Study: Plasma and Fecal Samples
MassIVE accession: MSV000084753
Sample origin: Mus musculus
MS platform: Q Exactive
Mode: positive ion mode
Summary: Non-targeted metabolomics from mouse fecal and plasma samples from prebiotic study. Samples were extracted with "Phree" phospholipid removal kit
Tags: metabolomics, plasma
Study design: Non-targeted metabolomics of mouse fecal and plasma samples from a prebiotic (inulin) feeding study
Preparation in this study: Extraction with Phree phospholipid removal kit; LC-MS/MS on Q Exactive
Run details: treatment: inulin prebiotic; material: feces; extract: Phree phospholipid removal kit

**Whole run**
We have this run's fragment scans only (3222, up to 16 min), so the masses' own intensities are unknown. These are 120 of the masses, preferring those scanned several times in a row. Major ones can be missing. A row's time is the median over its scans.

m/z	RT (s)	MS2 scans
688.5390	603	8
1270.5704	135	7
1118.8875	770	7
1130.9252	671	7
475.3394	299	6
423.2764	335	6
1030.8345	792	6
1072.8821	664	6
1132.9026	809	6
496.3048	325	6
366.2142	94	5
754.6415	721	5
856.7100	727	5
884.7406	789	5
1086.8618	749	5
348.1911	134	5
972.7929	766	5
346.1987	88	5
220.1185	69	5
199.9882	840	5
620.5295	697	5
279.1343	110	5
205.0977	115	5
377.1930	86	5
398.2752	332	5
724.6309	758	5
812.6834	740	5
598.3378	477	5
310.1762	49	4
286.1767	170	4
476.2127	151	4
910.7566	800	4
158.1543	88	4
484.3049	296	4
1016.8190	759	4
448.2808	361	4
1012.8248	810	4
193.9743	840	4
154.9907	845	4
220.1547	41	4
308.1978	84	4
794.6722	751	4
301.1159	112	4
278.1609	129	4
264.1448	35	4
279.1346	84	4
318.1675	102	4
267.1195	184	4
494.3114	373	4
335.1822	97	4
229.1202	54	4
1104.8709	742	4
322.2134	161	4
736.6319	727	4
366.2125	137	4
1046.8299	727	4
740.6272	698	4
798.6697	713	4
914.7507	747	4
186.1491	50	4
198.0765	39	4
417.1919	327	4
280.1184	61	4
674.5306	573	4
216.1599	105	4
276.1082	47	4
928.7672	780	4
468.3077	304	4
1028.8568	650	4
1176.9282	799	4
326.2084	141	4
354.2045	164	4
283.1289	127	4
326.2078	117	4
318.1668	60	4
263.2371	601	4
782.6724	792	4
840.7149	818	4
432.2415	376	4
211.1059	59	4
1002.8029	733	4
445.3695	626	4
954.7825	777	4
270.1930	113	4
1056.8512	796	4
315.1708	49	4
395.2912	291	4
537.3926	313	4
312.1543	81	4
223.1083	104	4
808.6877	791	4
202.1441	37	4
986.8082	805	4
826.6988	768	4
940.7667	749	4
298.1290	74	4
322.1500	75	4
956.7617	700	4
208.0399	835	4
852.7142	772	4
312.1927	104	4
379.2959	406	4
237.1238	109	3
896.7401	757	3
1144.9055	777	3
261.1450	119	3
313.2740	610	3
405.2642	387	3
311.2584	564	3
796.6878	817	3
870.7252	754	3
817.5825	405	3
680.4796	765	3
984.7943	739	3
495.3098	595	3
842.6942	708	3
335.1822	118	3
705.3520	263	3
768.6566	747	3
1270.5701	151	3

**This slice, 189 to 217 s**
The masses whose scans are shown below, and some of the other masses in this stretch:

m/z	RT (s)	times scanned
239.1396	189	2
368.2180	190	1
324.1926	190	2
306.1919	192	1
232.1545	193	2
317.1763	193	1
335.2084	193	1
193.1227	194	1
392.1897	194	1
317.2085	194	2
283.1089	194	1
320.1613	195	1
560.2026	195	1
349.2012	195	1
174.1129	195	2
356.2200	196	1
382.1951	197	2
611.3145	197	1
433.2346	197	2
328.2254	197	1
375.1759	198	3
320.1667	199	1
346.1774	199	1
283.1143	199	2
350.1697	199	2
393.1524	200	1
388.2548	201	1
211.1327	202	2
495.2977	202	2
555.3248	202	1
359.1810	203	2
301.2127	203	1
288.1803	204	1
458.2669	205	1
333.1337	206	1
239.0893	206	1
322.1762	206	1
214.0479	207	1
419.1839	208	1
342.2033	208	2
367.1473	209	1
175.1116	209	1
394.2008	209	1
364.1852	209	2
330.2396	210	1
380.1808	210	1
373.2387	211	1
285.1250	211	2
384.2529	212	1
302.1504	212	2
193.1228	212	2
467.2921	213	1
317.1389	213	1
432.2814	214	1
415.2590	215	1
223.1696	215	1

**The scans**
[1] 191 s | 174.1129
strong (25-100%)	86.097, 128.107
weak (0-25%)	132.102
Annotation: [M+H]+ of C8H15NO3; a weak lead is N-acetyl-l-leucine, CC(=O)NC(CC(C)C)C(=O)O or something close to it. Confidence 0.64. Class: Carboxylic acids and derivatives.
Peak formulas, by exact mass: 132.102 C6H14NO2+ loss of C2H2O; 128.107 C7H14NO+ loss of CH2O2; 86.097 C5H12N+ loss of C3H4O3

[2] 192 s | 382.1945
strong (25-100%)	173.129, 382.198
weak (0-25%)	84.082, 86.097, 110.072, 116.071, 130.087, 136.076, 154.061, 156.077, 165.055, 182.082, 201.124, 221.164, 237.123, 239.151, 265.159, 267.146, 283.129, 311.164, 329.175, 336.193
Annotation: Small ions: 154.061 C6H8N3O2+, 130.087 C6H12NO2+, 116.071 C5H10NO2+, 86.097 C5H12N+, 84.082 C5H10N+. No confident formula. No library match.

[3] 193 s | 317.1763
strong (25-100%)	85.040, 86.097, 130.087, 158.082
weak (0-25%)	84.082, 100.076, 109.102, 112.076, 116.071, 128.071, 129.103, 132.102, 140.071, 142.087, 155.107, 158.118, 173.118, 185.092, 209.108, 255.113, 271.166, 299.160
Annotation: Small ions: 109.102 C8H13+, 100.076 C5H10NO+, 86.097 C5H12N+, 85.040 C3H5N2O+, 84.082 C5H10N+. No confident formula. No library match.

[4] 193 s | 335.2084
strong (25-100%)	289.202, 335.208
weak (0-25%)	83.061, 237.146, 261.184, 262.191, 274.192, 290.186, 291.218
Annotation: Neutral losses: CH2O2 to 289.202. Ranked ion formulas (unconfirmed): C17H27N4O3+ 0.84; C16H31O7+ 0.14. Top candidate: [M+H]+ of C17H26N4O3. Assuming C17H27N4O3+: assigned product ions: 291.218 C16H27N4O+, 290.186 C16H24N3O2+, 289.202 C16H25N4O+, 274.192 C16H24N3O+, 262.191 C15H24N3O+. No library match.

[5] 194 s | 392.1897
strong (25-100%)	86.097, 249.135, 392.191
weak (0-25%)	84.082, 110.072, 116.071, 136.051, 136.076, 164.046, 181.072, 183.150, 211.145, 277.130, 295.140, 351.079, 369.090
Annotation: Small ions: 116.071 C5H10NO2+, 86.097 C5H12N+. No confident formula. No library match.

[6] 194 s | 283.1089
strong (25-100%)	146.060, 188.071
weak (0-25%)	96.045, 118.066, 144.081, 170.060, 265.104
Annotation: Composition C16H15N2O3+; not identified further. Confidence 0.94.
Peak formulas, by exact mass: 188.071 C11H10NO2+ loss of C5H5NO; 146.060 C9H8NO+; 144.081 C10H10N+; 118.066 C8H8N+; 96.045 C5H6NO+
Structure candidates for C16H15N2O3 [M]+, most likely first: 23% O=C(O)C(Cc1c[nH]c2ccccc12)[n+]1cccc(O)c1 (in silico); 77% other

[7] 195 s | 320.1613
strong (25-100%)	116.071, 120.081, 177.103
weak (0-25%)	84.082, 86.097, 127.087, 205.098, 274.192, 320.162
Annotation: C16H22N3O4+; most likely C16H21N3O4 as [M+H]+. No structure assigned. Confidence 0.99. Class: Carboxylic acids and derivatives.
Peak formulas, by exact mass: 320.162 C16H22N3O4+ (precursor); 205.098 C11H13N2O2+; 177.103 C10H13N2O+; 120.081 C8H10N+; 116.071 C5H10NO2+
Structure candidates for C16H21N3O4 [M+H]+, most likely first: 46% Gly-Phe-Pro, NCC(=O)NC(Cc1ccccc1)C(=O)N1CCCC1C(=O)O; 9% Phe-Gly-Pro, NC(Cc1ccccc1)C(=O)NCC(=O)N1CCCC1C(=O)O; 45% other

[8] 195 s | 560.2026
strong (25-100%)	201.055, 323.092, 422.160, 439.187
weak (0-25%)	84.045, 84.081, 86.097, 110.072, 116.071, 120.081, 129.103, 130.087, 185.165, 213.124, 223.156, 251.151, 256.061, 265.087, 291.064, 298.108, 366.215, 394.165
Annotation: Small ions: 129.103 C6H13N2O+, 116.071 C5H10NO2+, 86.097 C5H12N+, 84.081 C5H10N+. No confident formula. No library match.

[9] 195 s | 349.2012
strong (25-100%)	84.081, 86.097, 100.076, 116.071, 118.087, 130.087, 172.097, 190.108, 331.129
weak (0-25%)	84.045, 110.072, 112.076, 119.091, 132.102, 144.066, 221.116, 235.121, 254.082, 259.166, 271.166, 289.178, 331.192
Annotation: Neutral losses: H2O to 331.192. Small ions: 144.066 C6H10NO3+, 132.102 C6H14NO2+, 130.087 C6H12NO2+, 118.087 C5H12NO2+, 116.071 C5H10NO2+, 112.076 C6H10NO+, 100.076 C5H10NO+, 86.097 C5H12N+, 84.081 C5H10N+, 84.045 C4H6NO+. No confident formula. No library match.

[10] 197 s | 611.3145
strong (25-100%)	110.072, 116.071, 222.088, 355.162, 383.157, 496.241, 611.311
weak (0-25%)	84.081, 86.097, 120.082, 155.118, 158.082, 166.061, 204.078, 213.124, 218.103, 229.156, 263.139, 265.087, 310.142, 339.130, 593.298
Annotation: Small ions: 158.082 C7H12NO3+, 120.082 C8H10N+, 116.071 C5H10NO2+, 86.097 C5H12N+, 84.081 C5H10N+. No confident formula. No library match.

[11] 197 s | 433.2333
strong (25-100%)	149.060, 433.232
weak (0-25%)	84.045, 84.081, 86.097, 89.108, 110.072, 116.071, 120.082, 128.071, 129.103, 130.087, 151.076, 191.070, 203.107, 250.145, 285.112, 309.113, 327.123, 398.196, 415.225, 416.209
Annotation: Formula C23H32N2O6 ([M+H]+), rings plus double bonds: 9. No structure assigned.
Peak formulas, by exact mass: 433.232 C23H33N2O6+ (precursor); 416.209 C23H30NO6+ loss of NH3; 415.225 C23H31N2O5+ loss of H2O; 398.196 C23H28NO5+ loss of H2O + NH3; 285.112 C17H17O4+; 250.145 C14H20NO3+; 203.107 C13H15O2+; 191.070 C11H11O3+; 151.076 C9H11O2+; 149.060 C9H9O2+; 130.087 C6H12NO2+; 129.103 C6H13N2O+; 128.071 C6H10NO2+; 120.082 C8H10N+; 116.071 C5H10NO2+; 89.108 C4H13N2+; 86.097 C5H12N+; 84.081 C5H10N+; 84.045 C4H6NO+

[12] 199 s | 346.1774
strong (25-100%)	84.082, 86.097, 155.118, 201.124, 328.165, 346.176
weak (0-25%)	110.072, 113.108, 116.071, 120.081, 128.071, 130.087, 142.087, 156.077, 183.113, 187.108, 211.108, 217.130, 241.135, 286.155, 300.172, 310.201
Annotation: Best ion formula, uncertain: C18H24N3O4+. Confidence 0.70.
Peak formulas, by exact mass: 346.176 C18H24N3O4+ (precursor); 328.165 C18H22N3O3+ loss of H2O; 300.172 C17H22N3O2+ loss of CH2O2; 286.155 C16H20N3O2+ loss of C2H4O2; 241.135 C15H17N2O+; 211.108 C10H15N2O3+; 201.124 C9H17N2O3+; 187.108 C8H15N2O3+; 183.113 C9H15N2O2+; 156.077 C6H10N3O2+; 155.118 C8H15N2O+; 142.087 C7H12NO2+; 130.087 C6H12NO2+; 128.071 C6H10NO2+; 120.081 C8H10N+; 116.071 C5H10NO2+; 113.108 C6H13N2+; 110.072 C5H8N3+; 86.097 C5H12N+; 84.082 C5H10N+
Structure candidates for C18H23N3O4 [M+H]+, most likely first: 16% CC(=O)NC(CCCCNCC(=O)c1c[nH]c2ccccc12)C(=O)O (in silico); 84% other

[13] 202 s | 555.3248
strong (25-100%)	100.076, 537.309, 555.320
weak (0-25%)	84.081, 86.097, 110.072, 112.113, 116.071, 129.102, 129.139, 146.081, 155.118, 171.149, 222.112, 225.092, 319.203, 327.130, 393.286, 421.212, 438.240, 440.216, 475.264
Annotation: Small ions: 146.081 C6H12NO3+, 129.139 C7H17N2+, 116.071 C5H10NO2+, 112.113 C7H14N+, 100.076 C5H10NO+, 86.097 C5H12N+, 84.081 C5H10N+. No confident formula. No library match.

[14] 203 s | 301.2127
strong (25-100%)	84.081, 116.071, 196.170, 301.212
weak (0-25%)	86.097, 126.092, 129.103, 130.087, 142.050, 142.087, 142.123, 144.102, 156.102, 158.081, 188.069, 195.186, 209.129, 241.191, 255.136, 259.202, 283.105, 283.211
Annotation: C15H29N2O4+; most likely C15H28N2O4 as [M+H]+. No structure assigned. Confidence 0.95. Class: Carboxylic acids and derivatives.
Peak formulas, by exact mass: 301.212 C15H29N2O4+ (precursor); 259.202 C13H27N2O3+ loss of C2H2O; 241.191 C13H25N2O2+ loss of C2H4O2; 196.170 C12H22NO+; 195.186 C12H23N2+; 158.081 C7H12NO3+; 156.102 C8H14NO2+; 144.102 C7H14NO2+; 142.123 C8H16NO+; 142.087 C7H12NO2+; 142.050 C6H8NO3+; 130.087 C6H12NO2+; 129.103 C6H13N2O+; 126.092 C7H12NO+; 116.071 C5H10NO2+; 86.097 C5H12N+; 84.081 C5H10N+
Structure candidates for C15H28N2O4 [M+H]+, most likely first: 15% CCCCCCC(=O)NCCCCC(NC(C)=O)C(=O)O (in silico); 3% CC(=O)CCCCCNCCCCC(NC(C)=O)C(=O)O (in silico); 82% other

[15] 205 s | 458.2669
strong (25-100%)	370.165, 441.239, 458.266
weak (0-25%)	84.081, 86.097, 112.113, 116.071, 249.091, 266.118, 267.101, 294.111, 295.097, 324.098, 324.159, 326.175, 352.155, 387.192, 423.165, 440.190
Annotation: Best ion formula, uncertain: C25H36N3O5+. This scan alone may not settle the call. Confidence 0.62.
Peak formulas, by exact mass: 458.266 C25H36N3O5+ (precursor); 441.239 C25H33N2O5+ loss of NH3; 387.192 C21H27N2O5+ loss of C4H9N; 370.165 C21H24NO5+ loss of C4H12N2; 326.175 C20H24NO3+; 324.159 C20H22NO3+; 267.101 C17H15O3+; 116.071 C5H10NO2+; 86.097 C5H12N+; 84.081 C5H10N+

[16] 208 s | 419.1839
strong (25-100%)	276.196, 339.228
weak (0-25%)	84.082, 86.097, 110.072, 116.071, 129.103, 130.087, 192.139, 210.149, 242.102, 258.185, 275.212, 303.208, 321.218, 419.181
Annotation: Neutral losses: SO3 to 339.228. Small ions: 130.087 C6H12NO2+, 116.071 C5H10NO2+, 86.097 C5H12N+, 84.082 C5H10N+. Ranked ion formulas (unconfirmed): C18H31N2O7S+ 0.13. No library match.

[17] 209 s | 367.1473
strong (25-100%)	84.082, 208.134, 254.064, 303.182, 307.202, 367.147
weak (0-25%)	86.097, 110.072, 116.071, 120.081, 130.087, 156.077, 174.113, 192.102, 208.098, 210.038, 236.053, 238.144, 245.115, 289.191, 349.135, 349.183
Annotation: Small ions: 174.113 C8H16NO3+, 156.077 C6H10N3O2+, 130.087 C6H12NO2+, 120.081 C8H10N+, 116.071 C5H10NO2+, 86.097 C5H12N+, 84.082 C5H10N+. Ranked ion formulas (unconfirmed): C13H27N4O4S2+ 0.10. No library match.

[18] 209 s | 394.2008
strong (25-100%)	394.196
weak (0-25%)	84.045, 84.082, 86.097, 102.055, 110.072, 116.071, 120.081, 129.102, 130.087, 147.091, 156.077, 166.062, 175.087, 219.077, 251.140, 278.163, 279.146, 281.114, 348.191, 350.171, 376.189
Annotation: Small ions: 156.077 C6H10N3O2+, 147.091 C9H11N2+, 130.087 C6H12NO2+, 120.081 C8H10N+, 116.071 C5H10NO2+, 102.055 C4H8NO2+, 86.097 C5H12N+, 84.082 C5H10N+, 84.045 C4H6NO+. No confident formula. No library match.

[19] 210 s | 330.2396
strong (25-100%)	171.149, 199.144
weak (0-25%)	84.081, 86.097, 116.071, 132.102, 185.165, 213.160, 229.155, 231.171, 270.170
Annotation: C16H32N3O4+; most likely C16H31N3O4 as [M+H]+. No structure assigned. Confidence 0.99.
Peak formulas, by exact mass: 231.171 C11H23N2O3+ loss of C5H9NO; 199.144 C10H19N2O2+; 185.165 C10H21N2O+; 171.149 C9H19N2O+; 132.102 C6H14NO2+; 86.097 C5H12N+
Structure candidates for C16H31N3O4 [M+H]+, most likely first: 25% Val-Val-Ile, CCC(C)C(NC(=O)C(NC(=O)C(N)C(C)C)C(C)C)C(=O)O; 16% Val-Val-Leu, CC(C)CC(NC(=O)C(NC(=O)C(N)C(C)C)C(C)C)C(=O)O; 59% other

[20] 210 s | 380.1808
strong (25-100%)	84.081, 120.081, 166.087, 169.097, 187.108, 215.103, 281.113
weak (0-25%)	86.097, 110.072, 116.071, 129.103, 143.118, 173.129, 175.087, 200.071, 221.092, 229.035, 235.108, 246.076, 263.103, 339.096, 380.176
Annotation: C18H26N3O6+; most likely C18H25N3O6 as [M+H]+. No structure assigned. Confidence 0.98.
Peak formulas, by exact mass: 281.113 C13H17N2O5+ loss of C5H9NO; 263.103 C13H15N2O4+; 246.076 C13H12NO4+; 235.108 C12H15N2O3+; 221.092 C11H13N2O3+; 215.103 C9H15N2O4+; 200.071 C12H10NO2+; 187.108 C8H15N2O3+; 175.087 C10H11N2O+; 173.129 C8H17N2O2+; 169.097 C8H13N2O2+; 166.087 C9H12NO2+; 143.118 C7H15N2O+; 129.103 C6H13N2O+; 120.081 C8H10N+; 116.071 C5H10NO2+; 110.072 C5H8N3+; 86.097 C5H12N+; 84.081 C5H10N+
Structure candidates for C18H25N3O6 [M+H]+, most likely first: 43% Val-Asp-Phe, CC(C)C(N)C(=O)NC(CC(=O)O)C(=O)NC(Cc1ccccc1)C(=O)O; 57% other

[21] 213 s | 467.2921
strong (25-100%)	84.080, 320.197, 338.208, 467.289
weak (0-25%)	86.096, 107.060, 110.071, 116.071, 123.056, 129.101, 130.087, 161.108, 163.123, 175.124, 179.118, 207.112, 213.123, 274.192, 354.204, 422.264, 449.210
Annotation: Small ions: 163.123 C10H15N2+, 161.108 C10H13N2+, 130.087 C6H12NO2+, 116.071 C5H10NO2+, 86.096 C5H12N+, 84.080 C5H10N+. No confident formula. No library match.

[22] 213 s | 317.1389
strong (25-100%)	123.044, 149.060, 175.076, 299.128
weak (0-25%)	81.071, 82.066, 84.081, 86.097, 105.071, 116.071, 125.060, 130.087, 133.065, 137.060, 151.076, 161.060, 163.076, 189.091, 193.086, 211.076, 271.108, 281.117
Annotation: Composition C18H21O5+; not identified further. Confidence 1.00.
Peak formulas, by exact mass: 299.128 C18H19O4+ loss of H2O; 193.086 C11H13O3+; 189.091 C12H13O2+; 175.076 C11H11O2+; 163.076 C10H11O2+; 161.060 C10H9O2+; 151.076 C9H11O2+; 149.060 C9H9O2+; 137.060 C8H9O2+; 125.060 C7H9O2+; 123.044 C7H7O2+

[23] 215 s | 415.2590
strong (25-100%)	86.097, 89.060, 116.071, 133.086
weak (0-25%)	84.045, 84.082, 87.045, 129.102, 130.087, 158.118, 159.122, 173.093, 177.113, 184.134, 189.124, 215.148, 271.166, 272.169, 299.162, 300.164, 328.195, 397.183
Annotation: Small ions: 158.118 C8H16NO2+, 133.086 C6H13O3+, 130.087 C6H12NO2+, 129.102 C6H13N2O+, 116.071 C5H10NO2+, 89.060 C4H9O2+, 87.045 C4H7O2+, 86.097 C5H12N+, 84.082 C5H10N+. No confident formula. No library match.

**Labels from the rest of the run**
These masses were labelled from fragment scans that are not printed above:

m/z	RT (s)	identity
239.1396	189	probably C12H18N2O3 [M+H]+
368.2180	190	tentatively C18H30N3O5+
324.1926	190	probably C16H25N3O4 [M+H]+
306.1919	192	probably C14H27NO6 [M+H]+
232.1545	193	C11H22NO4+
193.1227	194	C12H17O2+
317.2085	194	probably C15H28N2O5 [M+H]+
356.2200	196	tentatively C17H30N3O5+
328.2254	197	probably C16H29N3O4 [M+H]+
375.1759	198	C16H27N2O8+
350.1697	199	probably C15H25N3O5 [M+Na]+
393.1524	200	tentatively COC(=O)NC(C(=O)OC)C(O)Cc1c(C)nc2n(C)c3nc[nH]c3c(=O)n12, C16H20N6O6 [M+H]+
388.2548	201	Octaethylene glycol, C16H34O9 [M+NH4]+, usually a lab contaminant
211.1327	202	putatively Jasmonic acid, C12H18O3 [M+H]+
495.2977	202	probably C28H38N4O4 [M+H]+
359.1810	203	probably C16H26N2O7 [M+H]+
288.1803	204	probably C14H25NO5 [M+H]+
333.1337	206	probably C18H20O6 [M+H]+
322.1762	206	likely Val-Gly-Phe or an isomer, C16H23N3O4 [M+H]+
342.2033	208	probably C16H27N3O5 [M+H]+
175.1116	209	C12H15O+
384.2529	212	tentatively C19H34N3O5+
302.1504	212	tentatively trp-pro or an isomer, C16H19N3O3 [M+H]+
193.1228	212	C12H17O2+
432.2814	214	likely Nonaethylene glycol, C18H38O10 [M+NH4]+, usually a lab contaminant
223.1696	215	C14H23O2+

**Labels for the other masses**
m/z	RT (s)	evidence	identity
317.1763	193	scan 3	unknown
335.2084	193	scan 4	unknown
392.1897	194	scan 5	unknown
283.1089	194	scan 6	C16H15N2O3+
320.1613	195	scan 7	probably C16H21N3O4 [M+H]+
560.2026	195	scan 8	unknown
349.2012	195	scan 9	unknown
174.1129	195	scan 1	tentatively N-acetyl-l-leucine or an isomer, C8H15NO3 [M+H]+
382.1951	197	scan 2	unknown
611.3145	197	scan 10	unknown
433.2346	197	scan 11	probably C23H32N2O6 [M+H]+
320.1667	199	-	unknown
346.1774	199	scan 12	tentatively C18H24N3O4+
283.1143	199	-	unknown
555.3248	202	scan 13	unknown
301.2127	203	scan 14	probably C15H28N2O4 [M+H]+
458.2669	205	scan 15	tentatively C25H36N3O5+
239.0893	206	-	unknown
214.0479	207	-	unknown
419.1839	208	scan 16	unknown
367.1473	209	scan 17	unknown
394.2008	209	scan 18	unknown
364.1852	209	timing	probably [M+Na]+ of the molecule that gives 342.2033 (C16H27N3O5)
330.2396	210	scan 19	probably C16H31N3O4 [M+H]+
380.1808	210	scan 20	probably C18H25N3O6 [M+H]+
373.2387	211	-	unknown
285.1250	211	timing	probably [M+H-NH3]+ of the molecule that gives 302.1504 (tentatively trp-pro or an isomer)
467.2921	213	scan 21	unknown
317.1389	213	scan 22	C18H21O5+
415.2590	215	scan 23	unknown

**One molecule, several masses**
- At 208 s, 2 masses probably come from one molecule, C16H27N3O5: 342.2033 [M+H]+ and 364.1852 [M+Na]+.
- At 212 s, 2 masses probably come from one molecule, tentatively trp-pro or an isomer (C16H19N3O3): 302.1504 [M+H]+ and 285.1250 [M+H-NH3]+.